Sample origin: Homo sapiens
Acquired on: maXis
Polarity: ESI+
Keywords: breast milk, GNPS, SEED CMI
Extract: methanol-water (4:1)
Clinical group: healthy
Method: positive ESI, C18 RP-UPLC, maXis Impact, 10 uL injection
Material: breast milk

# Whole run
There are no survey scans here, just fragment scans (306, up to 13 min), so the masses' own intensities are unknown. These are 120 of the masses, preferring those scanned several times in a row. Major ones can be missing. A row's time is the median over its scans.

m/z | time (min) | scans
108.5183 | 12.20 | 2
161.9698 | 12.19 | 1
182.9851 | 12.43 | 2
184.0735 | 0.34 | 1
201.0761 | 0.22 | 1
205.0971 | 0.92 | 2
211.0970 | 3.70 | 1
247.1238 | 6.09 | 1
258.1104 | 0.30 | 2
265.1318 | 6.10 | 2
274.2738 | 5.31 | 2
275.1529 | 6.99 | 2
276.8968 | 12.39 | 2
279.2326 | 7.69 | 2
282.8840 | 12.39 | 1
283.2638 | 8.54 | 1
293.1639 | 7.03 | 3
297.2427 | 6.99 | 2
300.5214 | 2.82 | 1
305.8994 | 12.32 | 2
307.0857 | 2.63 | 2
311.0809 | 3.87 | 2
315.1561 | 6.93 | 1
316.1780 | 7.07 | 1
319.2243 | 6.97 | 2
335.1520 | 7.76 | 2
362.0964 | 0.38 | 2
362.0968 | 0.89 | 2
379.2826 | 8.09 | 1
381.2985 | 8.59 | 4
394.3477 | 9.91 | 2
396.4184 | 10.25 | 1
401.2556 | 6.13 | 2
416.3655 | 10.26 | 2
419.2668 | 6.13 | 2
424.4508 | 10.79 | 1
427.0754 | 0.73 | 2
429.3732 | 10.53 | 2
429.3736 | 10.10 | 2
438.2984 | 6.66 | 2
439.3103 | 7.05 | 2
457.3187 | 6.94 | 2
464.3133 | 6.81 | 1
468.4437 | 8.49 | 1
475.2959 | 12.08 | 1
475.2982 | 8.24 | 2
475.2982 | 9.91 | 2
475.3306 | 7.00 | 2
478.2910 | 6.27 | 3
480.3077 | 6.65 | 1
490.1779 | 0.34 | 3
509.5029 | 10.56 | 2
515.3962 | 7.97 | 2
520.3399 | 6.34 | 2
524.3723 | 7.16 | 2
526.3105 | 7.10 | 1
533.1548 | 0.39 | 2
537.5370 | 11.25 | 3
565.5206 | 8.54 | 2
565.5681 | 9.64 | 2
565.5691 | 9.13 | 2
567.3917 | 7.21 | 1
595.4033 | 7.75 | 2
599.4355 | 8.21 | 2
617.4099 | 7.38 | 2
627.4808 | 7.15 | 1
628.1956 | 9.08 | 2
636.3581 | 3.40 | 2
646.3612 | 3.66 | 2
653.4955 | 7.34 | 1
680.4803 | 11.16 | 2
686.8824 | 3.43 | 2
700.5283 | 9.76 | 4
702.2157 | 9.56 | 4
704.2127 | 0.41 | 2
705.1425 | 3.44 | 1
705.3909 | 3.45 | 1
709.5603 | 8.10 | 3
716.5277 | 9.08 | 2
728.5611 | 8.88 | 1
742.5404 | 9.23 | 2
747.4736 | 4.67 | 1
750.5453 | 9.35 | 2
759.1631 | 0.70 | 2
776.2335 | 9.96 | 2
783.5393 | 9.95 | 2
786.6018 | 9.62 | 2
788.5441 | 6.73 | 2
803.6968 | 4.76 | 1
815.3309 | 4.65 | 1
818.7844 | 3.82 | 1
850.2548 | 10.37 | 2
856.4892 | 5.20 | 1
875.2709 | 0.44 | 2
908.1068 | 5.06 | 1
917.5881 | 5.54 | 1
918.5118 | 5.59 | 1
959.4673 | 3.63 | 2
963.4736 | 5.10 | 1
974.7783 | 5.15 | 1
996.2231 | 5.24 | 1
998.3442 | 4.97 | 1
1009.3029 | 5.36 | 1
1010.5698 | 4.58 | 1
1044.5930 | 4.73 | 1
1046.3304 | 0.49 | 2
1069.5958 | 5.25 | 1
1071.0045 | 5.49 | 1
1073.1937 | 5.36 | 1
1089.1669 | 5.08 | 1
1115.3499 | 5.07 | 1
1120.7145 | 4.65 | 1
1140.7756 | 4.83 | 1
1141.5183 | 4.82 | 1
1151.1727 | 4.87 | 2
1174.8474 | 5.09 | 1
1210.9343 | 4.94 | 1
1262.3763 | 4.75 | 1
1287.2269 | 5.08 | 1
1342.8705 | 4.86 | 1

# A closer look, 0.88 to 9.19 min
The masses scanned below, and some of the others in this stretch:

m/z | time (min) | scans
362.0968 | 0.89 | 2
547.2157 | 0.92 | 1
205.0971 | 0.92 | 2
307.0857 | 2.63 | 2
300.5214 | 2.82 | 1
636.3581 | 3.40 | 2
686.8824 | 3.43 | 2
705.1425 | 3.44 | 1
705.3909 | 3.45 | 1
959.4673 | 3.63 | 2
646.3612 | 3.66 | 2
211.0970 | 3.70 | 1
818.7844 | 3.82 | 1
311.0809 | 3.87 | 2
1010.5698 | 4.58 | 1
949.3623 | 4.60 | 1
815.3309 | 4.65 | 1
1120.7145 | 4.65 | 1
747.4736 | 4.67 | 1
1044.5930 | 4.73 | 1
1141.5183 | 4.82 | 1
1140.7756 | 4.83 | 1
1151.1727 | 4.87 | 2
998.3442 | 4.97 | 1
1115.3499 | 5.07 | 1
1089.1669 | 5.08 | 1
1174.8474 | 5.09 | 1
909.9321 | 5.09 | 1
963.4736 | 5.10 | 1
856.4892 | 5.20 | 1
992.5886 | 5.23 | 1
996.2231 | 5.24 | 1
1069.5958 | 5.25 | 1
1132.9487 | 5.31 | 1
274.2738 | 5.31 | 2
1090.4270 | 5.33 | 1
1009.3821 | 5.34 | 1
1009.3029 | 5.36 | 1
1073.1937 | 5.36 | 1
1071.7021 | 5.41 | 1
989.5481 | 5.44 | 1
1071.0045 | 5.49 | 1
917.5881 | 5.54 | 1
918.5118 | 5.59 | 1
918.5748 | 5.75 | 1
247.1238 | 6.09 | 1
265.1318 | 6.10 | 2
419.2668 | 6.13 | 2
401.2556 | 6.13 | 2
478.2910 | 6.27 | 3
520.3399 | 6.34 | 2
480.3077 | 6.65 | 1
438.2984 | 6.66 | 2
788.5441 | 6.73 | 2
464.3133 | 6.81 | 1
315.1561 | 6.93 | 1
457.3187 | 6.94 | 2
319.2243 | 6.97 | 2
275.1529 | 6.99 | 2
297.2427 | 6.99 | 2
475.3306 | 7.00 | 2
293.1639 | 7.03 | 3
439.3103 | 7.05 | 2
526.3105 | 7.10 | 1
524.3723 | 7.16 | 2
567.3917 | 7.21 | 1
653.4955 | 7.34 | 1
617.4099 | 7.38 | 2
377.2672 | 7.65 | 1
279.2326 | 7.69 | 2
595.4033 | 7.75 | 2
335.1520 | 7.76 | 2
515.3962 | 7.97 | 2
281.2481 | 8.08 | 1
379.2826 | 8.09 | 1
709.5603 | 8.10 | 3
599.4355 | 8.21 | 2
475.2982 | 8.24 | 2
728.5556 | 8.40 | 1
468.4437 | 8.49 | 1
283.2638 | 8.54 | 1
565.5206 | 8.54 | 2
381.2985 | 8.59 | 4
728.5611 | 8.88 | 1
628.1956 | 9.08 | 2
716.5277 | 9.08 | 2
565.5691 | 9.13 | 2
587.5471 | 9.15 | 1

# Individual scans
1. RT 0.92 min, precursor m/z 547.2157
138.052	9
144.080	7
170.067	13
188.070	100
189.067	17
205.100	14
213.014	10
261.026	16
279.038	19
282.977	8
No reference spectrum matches. No formula scored well. By mass alone: 144.080 C10H10N+.

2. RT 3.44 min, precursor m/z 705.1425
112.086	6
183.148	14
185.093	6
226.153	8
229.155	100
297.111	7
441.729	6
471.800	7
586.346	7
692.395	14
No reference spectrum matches. No formula scored well.

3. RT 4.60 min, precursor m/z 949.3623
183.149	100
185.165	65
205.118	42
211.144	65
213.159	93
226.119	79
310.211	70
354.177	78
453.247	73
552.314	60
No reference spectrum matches. No formula scored well.

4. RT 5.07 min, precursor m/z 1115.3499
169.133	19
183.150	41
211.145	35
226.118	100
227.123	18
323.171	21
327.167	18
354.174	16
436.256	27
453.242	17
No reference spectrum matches. No formula scored well.

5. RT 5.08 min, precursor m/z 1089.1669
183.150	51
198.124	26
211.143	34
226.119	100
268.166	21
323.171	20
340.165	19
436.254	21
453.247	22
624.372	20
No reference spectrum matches. No formula scored well.

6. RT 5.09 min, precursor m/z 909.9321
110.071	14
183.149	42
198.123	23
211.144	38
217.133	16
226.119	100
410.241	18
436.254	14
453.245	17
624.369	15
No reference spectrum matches. No formula scored well. By mass alone: 110.071 C5H8N3+.

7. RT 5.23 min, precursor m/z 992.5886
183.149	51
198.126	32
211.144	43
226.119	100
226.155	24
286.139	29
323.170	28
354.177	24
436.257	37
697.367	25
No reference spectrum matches. No formula scored well.

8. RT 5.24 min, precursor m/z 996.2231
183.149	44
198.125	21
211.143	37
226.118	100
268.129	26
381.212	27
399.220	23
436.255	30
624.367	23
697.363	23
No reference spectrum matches. No formula scored well.

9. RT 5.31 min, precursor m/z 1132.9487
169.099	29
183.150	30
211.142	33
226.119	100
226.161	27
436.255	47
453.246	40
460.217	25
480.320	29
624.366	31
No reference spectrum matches. No formula scored well.

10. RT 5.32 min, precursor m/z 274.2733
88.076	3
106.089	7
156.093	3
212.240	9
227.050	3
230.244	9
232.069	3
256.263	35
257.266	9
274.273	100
Ion formula probably C16H36NO2+. (p = 0.87).
Assigned peaks: 274.273: precursor; 256.263: C16H34NO+; 88.076: C4H10NO+
Candidates, with the chance of each: Palmitic acid, CCCCCCCCCCCCCCCC(=O)O as [M+NH4]+, p=23%; Lauryldiethanolamine, CCCCCCCCCCCCN(CCO)CCO as [M+H]+, p=7%; not listed, p=70%

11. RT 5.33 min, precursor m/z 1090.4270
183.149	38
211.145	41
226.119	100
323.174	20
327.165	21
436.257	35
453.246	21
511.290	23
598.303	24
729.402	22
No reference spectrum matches. No formula scored well.

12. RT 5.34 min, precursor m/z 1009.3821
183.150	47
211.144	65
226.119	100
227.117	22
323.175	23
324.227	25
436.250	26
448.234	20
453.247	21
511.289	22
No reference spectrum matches. No formula scored well.

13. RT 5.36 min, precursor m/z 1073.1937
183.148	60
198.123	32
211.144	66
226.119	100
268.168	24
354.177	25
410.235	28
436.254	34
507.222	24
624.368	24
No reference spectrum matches. No formula scored well.

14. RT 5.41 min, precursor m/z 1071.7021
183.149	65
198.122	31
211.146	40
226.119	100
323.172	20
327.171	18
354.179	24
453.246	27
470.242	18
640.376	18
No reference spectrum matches. No formula scored well.

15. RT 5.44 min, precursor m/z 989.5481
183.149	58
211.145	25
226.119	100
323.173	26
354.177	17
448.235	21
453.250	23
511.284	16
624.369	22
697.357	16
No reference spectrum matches. No formula scored well.

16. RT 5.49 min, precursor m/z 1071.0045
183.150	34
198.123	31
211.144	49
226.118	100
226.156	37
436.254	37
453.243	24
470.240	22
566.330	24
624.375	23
Ion formula probably C69H132NO6+. Much of the strong signal is not assigned to this ion.

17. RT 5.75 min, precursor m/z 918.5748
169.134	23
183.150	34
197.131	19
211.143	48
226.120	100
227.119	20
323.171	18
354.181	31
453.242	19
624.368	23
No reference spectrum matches. No formula scored well.

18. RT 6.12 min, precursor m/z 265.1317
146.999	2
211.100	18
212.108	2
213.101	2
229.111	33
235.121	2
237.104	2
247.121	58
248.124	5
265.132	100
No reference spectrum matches. Ranked ion formulas (unconfirmed): C10H22N2O4P+ 0.13. Losses from the precursor: H2O to 247.121, 2 H2O to 229.111, 3 H2O to 211.100.

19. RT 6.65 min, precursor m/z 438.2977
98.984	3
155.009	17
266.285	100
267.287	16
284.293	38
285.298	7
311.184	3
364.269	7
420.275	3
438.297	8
Probably LPE O-16:1, C21H44NO6P, as [M+H]+. A better scan would help confirm this. (p = 0.71).
Assigned peaks: 438.297: precursor; 266.285: C18H36N+

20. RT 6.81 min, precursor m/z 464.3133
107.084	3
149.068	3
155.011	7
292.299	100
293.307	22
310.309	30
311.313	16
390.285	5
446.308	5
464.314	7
Probably LPE O-18:2, C23H46NO6P, as [M+H]+. A better scan would help confirm this. (p = 0.71).
Assigned peaks: 464.314: precursor; 310.309: C20H40NO+; 292.299: C20H38N+; 155.011: C3H8O5P+

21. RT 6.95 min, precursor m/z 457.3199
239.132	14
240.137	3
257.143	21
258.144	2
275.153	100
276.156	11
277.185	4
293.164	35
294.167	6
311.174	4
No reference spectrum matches. Ranked ion formulas (unconfirmed): C24H46N2O4P+ 0.09.

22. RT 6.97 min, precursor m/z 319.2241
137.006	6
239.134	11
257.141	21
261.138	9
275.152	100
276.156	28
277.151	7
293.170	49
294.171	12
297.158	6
Ion formula probably C18H32NaO3+. This ion alone may not settle the call. Much of the strong signal is not assigned to this ion.

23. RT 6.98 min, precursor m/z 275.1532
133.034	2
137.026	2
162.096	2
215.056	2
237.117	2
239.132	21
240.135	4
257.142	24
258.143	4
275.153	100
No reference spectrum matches. No formula scored well. Losses from the precursor: H2O to 257.142, 2 H2O to 239.132.

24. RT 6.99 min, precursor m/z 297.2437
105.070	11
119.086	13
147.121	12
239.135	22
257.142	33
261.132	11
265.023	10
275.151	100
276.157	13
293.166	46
Ion formula probably C18H33O3+. A better scan would help confirm this. Much of the strong signal is not assigned to this ion.

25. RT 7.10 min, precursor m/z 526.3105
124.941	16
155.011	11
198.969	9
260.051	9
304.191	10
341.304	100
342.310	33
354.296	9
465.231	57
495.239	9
Ion formula C24H49NO9P+; adduct and structure open. A better scan would help confirm this.

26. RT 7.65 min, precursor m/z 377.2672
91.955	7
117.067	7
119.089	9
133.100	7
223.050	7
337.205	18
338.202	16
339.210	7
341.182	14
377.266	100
Ion formula C21H38NaO4+; adduct and structure open. This ion alone may not settle the call.

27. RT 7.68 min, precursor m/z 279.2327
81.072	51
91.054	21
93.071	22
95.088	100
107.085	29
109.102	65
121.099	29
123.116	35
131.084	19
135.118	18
Ion formula C18H31O2+; adduct and structure open. A better scan would help confirm this. Much of the strong signal is not assigned to this ion.

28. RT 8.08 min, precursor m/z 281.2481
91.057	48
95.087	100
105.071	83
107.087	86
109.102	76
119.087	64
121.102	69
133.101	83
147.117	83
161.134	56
Ion formula C18H33O2+; adduct and structure open. A better scan would help confirm this. (p = 0.97).
Assigned peaks: 147.117: C11H15+; 133.101: C10H13+; 121.102: C9H13+; 119.087: C9H11+; 109.102: C8H13+

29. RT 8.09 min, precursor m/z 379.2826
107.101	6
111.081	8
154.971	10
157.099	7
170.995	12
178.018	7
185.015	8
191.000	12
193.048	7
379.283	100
Ion formula probably C21H40NaO4+. This ion alone may not settle the call.

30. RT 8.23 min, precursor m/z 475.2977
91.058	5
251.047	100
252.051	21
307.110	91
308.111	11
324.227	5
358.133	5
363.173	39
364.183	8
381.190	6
Ion C28H44O4P+, likely [M+H]+ of C28H43O4P; structure open. (p = 0.86). Likely class: Organic phosphoric acids and derivatives.
Assigned peaks: 363.173: C20H28O4P+; 307.110: C16H20O4P+; 251.047: C12H12O4P+

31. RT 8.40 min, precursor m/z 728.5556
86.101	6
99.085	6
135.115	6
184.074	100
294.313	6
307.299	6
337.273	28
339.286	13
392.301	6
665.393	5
Ion formula C41H79NO7P+; adduct and structure open. (p = 0.92). Likely class: Glycerophospholipids. A better scan would help confirm this.
Assigned peaks: 337.273: C21H37O3+; 307.299: C21H39O+; 184.074: C5H15NO4P+

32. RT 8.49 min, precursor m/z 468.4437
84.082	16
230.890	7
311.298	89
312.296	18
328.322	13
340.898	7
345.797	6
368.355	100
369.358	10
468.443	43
Ion formula C29H58NO3+; adduct and structure open. A better scan would help confirm this.

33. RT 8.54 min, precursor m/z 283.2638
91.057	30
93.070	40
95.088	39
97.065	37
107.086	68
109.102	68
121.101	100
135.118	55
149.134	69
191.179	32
Ion C18H35O2+, likely [M+H]+ of C18H34O2; structure open. (p = 0.84).
Assigned peaks: 149.134: C11H17+; 121.101: C9H13+; 109.102: C8H13+; 107.086: C8H11+; 97.065: C6H9O+; 93.070: C7H9+

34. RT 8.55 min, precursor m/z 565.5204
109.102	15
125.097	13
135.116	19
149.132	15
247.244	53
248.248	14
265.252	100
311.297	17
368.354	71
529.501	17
Comes out with scan 33, and the two masses fit one molecule, C18H34O2, as [M+H]+ there and [2M+H]+ here. The ion is then C36H69O4+.
Assigned peaks: 529.501: C36H65O2+; 311.297: C20H39O2+; 265.252: C18H33O+; 149.132: C11H17+; 135.116: C10H15+; 125.097: C8H13O+; 109.102: C8H13+

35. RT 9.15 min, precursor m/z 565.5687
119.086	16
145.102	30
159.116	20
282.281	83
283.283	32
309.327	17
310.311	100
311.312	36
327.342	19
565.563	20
Ion formula probably C36H73N2O2+. A better scan would help confirm this. (p = 0.75).
Assigned peaks: 565.563: precursor; 310.311: C20H40NO+; 309.327: C20H41N2+; 282.281: C18H36NO+; 145.102: C11H13+; 119.086: C9H11+
Candidates for C36H72N2O2 [M+H]+, with the chance of each: N-[2-(hexadecanoylamino)ethyl]octadecanamide, CCCCCCCCCCCCCCCCCC(=O)NCCNC(=O)CCCCCCCCCCCCCCC, p=15%; N-[4-(hexadecanoylamino)butyl]hexadecanamide, CCCCCCCCCCCCCCCC(=O)NCCCCNC(=O)CCCCCCCCCCCCCCC, p=8%; not listed, p=77%

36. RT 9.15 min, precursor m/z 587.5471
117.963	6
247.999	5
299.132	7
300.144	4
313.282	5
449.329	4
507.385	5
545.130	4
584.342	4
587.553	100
Ion formula probably C36H72N2NaO2+. This ion alone may not settle the call.

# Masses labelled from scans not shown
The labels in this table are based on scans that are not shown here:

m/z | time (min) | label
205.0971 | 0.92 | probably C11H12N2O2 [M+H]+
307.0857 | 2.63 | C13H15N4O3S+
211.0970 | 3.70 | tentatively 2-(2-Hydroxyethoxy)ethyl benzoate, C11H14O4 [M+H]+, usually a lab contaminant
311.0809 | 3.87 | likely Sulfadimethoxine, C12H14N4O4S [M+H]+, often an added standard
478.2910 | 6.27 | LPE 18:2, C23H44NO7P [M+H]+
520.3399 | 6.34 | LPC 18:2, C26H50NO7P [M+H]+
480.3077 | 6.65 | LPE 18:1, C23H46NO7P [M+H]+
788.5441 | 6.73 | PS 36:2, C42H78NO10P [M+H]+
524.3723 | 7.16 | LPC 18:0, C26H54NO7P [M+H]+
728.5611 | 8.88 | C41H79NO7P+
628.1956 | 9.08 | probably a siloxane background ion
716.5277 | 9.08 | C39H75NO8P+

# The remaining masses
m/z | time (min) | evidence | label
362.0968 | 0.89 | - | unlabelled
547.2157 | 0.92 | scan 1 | unlabelled
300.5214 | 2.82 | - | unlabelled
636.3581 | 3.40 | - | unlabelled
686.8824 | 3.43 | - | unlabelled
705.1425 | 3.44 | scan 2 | unlabelled
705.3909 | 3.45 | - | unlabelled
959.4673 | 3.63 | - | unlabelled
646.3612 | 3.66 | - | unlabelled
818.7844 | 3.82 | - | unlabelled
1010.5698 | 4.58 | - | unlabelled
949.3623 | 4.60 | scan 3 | unlabelled
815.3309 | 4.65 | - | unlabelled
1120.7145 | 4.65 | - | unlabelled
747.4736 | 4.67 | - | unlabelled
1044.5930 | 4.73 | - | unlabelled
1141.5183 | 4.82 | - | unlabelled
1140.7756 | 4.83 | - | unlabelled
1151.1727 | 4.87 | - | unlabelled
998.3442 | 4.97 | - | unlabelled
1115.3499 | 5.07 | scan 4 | unlabelled
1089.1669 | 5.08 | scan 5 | unlabelled
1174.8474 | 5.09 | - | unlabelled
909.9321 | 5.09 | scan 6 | unlabelled
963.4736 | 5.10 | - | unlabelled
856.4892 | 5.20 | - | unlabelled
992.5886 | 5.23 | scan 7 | unlabelled
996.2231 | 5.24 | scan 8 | unlabelled
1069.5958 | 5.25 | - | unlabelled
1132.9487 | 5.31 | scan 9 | unlabelled
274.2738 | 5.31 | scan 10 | tentatively C16H36NO2+
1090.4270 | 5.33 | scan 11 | unlabelled
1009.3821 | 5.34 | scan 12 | unlabelled
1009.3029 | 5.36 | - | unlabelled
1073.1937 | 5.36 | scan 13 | unlabelled
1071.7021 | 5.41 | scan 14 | unlabelled
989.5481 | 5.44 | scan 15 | unlabelled
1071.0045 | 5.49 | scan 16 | tentatively C69H132NO6+ (the spectrum may be mixed)
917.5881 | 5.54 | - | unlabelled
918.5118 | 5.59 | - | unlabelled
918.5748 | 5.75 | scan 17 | unlabelled
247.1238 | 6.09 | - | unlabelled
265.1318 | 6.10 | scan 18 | unlabelled
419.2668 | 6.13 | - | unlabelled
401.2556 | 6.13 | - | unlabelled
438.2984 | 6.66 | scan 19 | likely LPE O-16:1, C21H44NO6P [M+H]+
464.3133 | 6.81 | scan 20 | likely LPE O-18:2, C23H46NO6P [M+H]+
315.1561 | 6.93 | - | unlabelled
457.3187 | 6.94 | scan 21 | unlabelled
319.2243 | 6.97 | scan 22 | tentatively C18H32NaO3+ (the spectrum may be mixed)
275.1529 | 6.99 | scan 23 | unlabelled
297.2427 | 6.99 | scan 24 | tentatively C18H33O3+ (the spectrum may be mixed)
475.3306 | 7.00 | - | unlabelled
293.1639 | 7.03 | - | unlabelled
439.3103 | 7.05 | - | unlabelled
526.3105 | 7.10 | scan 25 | probably C24H49NO9P+
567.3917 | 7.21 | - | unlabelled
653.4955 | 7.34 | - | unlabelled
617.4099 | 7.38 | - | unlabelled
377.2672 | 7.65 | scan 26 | probably C21H38NaO4+
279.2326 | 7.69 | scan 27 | probably C18H31O2+ (the spectrum may be mixed)
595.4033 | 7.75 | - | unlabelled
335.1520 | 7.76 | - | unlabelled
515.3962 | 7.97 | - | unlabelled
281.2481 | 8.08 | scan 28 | probably C18H33O2+
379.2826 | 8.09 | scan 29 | tentatively C21H40NaO4+
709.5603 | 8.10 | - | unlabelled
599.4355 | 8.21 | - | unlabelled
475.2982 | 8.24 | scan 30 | probably C28H43O4P [M+H]+
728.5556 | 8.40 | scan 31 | probably C41H79NO7P+
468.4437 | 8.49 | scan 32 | probably C29H58NO3+
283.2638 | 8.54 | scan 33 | probably C18H34O2 [M+H]+
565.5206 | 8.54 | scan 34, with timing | probably [2M+H]+ of the molecule that gives 283.2638 (C18H34O2)
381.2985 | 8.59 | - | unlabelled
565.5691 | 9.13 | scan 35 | tentatively C36H73N2O2+
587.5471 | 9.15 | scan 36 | tentatively C36H72N2NaO2+

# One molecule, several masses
- At 8.54 min, 2 masses probably come from one molecule, C18H34O2: 283.2638 [M+H]+ and 565.5206 [2M+H]+.